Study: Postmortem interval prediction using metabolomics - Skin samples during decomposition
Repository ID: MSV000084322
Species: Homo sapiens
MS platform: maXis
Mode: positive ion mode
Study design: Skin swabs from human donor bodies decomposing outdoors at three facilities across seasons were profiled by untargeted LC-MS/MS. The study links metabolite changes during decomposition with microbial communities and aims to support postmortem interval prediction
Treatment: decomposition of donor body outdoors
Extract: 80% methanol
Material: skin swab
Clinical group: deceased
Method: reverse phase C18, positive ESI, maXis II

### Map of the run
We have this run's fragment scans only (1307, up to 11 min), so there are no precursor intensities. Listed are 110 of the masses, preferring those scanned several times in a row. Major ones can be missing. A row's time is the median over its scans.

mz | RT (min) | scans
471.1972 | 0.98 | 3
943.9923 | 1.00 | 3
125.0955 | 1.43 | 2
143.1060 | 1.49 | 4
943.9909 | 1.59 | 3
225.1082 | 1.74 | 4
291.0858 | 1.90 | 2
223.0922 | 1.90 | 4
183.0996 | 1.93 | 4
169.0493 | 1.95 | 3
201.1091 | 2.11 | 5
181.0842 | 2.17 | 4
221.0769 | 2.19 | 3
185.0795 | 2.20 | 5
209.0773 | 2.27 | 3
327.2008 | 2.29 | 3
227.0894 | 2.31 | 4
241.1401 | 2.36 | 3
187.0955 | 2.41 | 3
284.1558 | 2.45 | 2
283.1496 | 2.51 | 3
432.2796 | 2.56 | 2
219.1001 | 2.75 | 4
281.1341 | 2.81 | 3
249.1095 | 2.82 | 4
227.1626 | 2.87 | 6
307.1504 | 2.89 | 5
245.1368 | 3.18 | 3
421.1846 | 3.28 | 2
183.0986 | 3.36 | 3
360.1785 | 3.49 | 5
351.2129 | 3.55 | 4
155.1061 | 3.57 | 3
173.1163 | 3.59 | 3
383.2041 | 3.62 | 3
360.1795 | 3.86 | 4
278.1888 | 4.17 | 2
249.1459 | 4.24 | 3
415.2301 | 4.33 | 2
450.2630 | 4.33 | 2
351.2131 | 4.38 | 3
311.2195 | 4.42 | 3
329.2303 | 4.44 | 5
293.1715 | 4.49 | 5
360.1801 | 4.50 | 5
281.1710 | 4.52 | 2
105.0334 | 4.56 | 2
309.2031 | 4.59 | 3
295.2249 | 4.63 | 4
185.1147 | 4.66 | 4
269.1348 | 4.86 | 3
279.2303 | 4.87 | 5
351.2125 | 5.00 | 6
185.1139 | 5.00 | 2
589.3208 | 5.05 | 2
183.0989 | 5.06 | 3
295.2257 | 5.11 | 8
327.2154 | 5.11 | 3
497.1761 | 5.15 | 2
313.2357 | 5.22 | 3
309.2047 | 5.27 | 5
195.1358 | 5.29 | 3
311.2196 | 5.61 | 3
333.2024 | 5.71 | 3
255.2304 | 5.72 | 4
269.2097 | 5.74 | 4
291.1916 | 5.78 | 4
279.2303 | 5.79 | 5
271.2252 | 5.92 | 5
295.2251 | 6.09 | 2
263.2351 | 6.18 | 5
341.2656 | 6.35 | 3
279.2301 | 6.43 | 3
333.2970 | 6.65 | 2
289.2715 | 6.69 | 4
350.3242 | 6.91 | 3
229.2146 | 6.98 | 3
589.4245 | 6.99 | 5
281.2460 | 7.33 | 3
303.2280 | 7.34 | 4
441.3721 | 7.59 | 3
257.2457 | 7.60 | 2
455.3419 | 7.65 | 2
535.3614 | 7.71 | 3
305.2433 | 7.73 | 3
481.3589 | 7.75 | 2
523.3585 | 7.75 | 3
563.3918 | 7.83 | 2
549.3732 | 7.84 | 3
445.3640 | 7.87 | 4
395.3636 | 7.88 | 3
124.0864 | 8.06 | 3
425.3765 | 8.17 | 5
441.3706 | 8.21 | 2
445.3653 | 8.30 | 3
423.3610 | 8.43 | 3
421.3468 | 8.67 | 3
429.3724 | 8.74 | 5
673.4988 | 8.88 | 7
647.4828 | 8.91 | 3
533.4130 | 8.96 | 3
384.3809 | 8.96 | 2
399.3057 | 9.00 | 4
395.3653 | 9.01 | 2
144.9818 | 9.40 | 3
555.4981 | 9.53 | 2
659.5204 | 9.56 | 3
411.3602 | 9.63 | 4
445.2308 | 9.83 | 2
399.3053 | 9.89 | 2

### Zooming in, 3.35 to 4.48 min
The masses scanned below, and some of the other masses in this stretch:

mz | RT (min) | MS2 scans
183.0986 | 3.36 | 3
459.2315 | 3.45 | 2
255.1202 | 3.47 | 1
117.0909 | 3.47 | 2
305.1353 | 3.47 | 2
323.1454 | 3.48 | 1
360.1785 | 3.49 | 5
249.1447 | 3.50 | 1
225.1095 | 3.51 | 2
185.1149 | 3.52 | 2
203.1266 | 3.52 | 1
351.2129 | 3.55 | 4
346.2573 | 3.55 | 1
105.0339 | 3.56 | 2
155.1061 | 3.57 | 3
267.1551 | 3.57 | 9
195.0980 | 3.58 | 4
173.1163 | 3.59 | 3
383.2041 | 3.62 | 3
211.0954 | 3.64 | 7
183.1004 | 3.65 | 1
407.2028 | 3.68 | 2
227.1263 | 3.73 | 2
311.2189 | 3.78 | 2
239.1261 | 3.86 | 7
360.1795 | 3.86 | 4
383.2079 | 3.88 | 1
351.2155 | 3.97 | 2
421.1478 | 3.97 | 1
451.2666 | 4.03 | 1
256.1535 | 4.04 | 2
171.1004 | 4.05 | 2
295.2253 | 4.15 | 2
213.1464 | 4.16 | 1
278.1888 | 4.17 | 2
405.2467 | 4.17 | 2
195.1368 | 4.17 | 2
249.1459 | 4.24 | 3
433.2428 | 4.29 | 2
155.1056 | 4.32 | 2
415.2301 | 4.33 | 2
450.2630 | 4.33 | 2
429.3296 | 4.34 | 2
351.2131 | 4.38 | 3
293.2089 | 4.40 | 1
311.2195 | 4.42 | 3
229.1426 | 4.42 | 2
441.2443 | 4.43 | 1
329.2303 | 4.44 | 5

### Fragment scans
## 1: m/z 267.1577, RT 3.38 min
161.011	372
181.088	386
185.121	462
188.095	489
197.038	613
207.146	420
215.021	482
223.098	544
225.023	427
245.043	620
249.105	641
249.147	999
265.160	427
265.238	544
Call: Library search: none. No formula scored well. Neutral losses: H2O to 249.147.

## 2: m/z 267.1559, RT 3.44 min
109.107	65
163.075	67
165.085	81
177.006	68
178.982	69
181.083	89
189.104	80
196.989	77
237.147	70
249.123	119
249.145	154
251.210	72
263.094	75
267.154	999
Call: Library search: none. No formula scored well. Neutral losses: H2O to 249.145, CH2O to 237.147.

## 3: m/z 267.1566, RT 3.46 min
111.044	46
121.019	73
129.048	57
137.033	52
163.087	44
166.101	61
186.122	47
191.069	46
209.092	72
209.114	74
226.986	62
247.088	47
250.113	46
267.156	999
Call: Tentative composition C15H23O4+. A better scan would help confirm this.

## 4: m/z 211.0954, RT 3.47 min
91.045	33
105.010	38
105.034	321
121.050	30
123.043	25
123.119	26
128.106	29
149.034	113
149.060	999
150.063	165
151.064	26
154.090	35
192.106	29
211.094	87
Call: Likely 2-(2-Hydroxyethoxy)ethyl benzoate, O=C(OCCOCCO)c1ccccc1 (C11H14O4, [M+H]+). A better scan would help confirm this. Confidence 0.76.
Structure candidates for C11H14O4 [M+H]+, most likely first:
2-(2-Hydroxyethoxy)ethyl benzoate, O=C(OCCOCCO)c1ccccc1 (0.76)
not listed (0.24)

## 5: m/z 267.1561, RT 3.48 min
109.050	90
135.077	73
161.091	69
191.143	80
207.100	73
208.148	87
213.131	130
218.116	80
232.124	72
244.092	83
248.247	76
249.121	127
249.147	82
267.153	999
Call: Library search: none. No formula scored well. Neutral losses: H2O to 249.147. By mass alone: 161.091 C6H13N2O3+.

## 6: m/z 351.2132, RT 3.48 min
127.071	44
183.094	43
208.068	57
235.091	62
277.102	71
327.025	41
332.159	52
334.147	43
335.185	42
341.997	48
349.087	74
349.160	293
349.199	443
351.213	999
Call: Tentative composition C18H32NaO5+. Another ion of the same compound would help confirm this.

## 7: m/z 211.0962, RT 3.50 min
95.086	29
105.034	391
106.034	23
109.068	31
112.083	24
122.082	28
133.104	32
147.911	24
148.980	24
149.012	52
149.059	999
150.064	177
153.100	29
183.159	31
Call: Likely 2-(2-Hydroxyethoxy)ethyl benzoate, O=C(OCCOCCO)c1ccccc1 (C11H14O4, [M+H]+). A better scan would help confirm this. Confidence 0.76.
Structure candidates for C11H14O4 [M+H]+, most likely first:
2-(2-Hydroxyethoxy)ethyl benzoate, O=C(OCCOCCO)c1ccccc1 (0.76)
not listed (0.24)

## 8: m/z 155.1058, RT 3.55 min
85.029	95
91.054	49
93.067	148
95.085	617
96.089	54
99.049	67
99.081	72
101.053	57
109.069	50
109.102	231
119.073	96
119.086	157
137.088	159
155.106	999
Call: C9H15O2+; most likely C9H14O2 as [M+H]+. No structure assigned. A better scan would help confirm this. Confidence 0.86.
Structure candidates for C9H14O2 [M+H]+, most likely first:
5-pent-1-enyloxolan-2-one, CCCC=CC1CCC(=O)O1 (0.13)
5-(3-methylbut-1-enyl)oxolan-2-one, CC(C)C=CC1CCC(=O)O1 (0.04)
not listed (0.83)

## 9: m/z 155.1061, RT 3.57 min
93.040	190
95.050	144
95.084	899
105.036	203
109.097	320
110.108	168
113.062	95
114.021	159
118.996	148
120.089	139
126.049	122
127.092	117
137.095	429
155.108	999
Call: Fragments: 137.095 C9H13O+, 95.084 C7H11+, 95.050 C6H7O+. C9H15O2+; most likely C9H14O2 as [M+H]+. No structure assigned. Confidence 0.88.
Structure candidates for C9H14O2 [M+H]+, most likely first:
5-pentyl-3H-furan-2-one, CCCCCC1=CCC(=O)O1 (0.21)
not listed (0.79)

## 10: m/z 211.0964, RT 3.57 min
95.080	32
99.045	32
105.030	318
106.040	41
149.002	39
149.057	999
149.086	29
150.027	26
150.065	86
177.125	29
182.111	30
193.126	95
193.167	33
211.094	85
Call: Composition C11H15O4+; not identified further. A better scan would help confirm this. Much of the strong signal is not assigned to this ion.

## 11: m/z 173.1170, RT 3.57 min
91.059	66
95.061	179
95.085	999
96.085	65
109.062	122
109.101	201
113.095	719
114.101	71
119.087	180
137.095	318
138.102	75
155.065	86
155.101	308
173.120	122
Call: Assigned ions: 137.095 C9H13O+, 119.087 C9H11+, 113.095 C7H13O+, 109.101 C8H13+, 95.085 C7H11+. C9H17O3+; most likely C9H16O3 as [M+H]+. No structure assigned. Confidence 0.87.

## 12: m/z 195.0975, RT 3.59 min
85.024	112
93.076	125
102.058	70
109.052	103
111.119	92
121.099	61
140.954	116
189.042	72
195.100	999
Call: Composition C9H16NaO3+; not identified further. Another ion of the same compound would help confirm this.

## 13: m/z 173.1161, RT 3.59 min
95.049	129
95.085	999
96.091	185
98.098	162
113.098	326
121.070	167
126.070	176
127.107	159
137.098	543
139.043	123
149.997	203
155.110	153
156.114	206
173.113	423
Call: C9H17O3+; most likely C9H16O3 as [M+H]+. No structure assigned. Confidence 0.89.
Structure candidates for C9H16O3 [M+H]+, most likely first:
5-hydroxy-4-methyl-6-propan-2-yloxan-2-one, CC(C)C1OC(=O)CC(C)C1O (0.14)
Prelactone B, CC(C)C1OC(=O)CC(O)C1C (0.10)
2-(5-ethyl-4-methyloxolan-2-yl)acetic acid, CCC1OC(CC(=O)O)CC1C (0.05)
not listed (0.71)

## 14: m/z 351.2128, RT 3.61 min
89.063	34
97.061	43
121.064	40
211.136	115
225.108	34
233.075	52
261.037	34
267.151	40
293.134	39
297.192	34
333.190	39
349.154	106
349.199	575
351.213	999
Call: Tentative composition C18H32NaO5+. A better scan would help confirm this.

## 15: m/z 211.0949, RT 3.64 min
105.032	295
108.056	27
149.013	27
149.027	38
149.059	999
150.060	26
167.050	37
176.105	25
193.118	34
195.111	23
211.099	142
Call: Likely 2-(2-Hydroxyethoxy)ethyl benzoate, O=C(OCCOCCO)c1ccccc1 (C11H14O4, [M+H]+). Confidence 0.74.
Structure candidates for C11H14O4 [M+H]+, most likely first:
2-(2-Hydroxyethoxy)ethyl benzoate, O=C(OCCOCCO)c1ccccc1 (0.74)
not listed (0.26)

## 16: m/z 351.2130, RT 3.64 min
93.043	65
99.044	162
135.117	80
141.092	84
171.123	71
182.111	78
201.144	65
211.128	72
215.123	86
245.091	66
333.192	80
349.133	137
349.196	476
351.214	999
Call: Tentative composition C20H31O5+. A better scan would help confirm this.

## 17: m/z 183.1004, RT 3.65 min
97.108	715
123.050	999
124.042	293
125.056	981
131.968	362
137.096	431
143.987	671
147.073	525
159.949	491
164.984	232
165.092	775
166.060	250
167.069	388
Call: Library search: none. No formula scored well. Neutral losses: H2O to 165.092, CH2O2 to 137.096.

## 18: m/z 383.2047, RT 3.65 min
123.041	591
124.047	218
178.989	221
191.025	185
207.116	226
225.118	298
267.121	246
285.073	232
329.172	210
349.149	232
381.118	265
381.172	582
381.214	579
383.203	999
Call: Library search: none. No formula scored well. Neutral losses: 3 H2O to 329.172.

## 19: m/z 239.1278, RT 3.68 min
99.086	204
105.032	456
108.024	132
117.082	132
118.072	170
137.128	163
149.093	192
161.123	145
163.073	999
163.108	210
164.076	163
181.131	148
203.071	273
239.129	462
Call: Composition C13H19O4+; not identified further. A better scan would help confirm this. Much of the strong signal is not assigned to this ion.

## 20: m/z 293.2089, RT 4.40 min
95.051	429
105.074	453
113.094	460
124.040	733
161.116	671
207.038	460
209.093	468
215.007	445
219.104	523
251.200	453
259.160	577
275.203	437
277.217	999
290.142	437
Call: Composition C18H29O3+; not identified further. A better scan would help confirm this. Much of the strong signal is not assigned to this ion.

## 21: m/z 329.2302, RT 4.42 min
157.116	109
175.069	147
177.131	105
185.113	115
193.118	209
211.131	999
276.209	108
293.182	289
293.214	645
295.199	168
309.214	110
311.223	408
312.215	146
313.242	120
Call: Assigned ions: 293.214 C18H29O3+, 211.131 C12H19O3+. Tentative composition C18H33O5+. Confidence 0.58.

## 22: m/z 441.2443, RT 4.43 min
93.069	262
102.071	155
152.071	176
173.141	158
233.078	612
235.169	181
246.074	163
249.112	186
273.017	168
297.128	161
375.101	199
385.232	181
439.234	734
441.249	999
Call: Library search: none. No formula scored well.

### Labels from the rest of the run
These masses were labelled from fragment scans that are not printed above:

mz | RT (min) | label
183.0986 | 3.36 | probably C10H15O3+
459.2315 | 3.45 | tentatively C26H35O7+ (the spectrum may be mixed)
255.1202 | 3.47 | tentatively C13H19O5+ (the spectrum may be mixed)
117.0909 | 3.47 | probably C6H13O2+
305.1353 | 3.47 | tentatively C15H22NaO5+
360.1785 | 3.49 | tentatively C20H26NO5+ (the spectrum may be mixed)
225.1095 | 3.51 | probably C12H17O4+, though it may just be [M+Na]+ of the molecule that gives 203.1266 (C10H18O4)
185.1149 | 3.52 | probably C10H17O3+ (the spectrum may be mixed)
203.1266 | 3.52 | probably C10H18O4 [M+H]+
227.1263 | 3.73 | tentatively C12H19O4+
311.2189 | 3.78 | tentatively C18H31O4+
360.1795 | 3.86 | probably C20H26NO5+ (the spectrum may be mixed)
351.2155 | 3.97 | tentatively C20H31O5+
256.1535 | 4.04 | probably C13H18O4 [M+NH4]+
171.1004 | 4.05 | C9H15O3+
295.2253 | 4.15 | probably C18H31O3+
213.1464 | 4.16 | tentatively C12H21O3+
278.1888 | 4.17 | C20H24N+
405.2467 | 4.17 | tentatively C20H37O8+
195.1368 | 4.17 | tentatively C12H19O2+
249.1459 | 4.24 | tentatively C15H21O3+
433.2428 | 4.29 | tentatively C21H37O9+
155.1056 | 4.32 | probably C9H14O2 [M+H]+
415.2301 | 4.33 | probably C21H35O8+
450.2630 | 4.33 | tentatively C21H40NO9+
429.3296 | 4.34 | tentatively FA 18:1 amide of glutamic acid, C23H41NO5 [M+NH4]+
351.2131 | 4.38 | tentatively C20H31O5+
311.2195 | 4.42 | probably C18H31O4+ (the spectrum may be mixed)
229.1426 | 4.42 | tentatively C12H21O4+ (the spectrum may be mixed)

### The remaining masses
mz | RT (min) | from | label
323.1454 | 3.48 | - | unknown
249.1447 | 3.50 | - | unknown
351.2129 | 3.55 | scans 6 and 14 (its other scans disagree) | tentatively C18H32NaO5+
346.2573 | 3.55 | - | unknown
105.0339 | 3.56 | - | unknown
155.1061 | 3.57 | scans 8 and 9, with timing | probably [M+H-H2O]+ of the molecule that gives 173.1163 (C9H16O3)
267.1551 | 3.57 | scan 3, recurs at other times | tentatively C15H23O4+ (perhaps background, or a peak's tail)
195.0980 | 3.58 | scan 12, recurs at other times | probably C9H16NaO3+ (perhaps background, or a peak's tail)
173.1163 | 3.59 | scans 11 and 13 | probably C9H16O3 [M+H]+
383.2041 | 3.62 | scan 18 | unknown
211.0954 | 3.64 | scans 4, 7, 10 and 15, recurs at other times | likely 2-(2-Hydroxyethoxy)ethyl benzoate, C11H14O4 [M+H]+, usually a lab contaminant (perhaps background, or a peak's tail)
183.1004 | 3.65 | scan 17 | unknown
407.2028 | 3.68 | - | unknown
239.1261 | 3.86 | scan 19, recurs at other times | probably C13H19O4+ (the spectrum may be mixed) (perhaps background, or a peak's tail)
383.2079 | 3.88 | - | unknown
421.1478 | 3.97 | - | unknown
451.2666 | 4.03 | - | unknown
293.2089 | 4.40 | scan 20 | probably C18H29O3+ (the spectrum may be mixed)
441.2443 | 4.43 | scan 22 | unknown
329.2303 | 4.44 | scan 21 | tentatively C18H33O5+

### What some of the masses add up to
- At 3.59 min, 2 masses probably come from one molecule, C9H16O3: 173.1163 [M+H]+ and 155.1061 [M+H-H2O]+.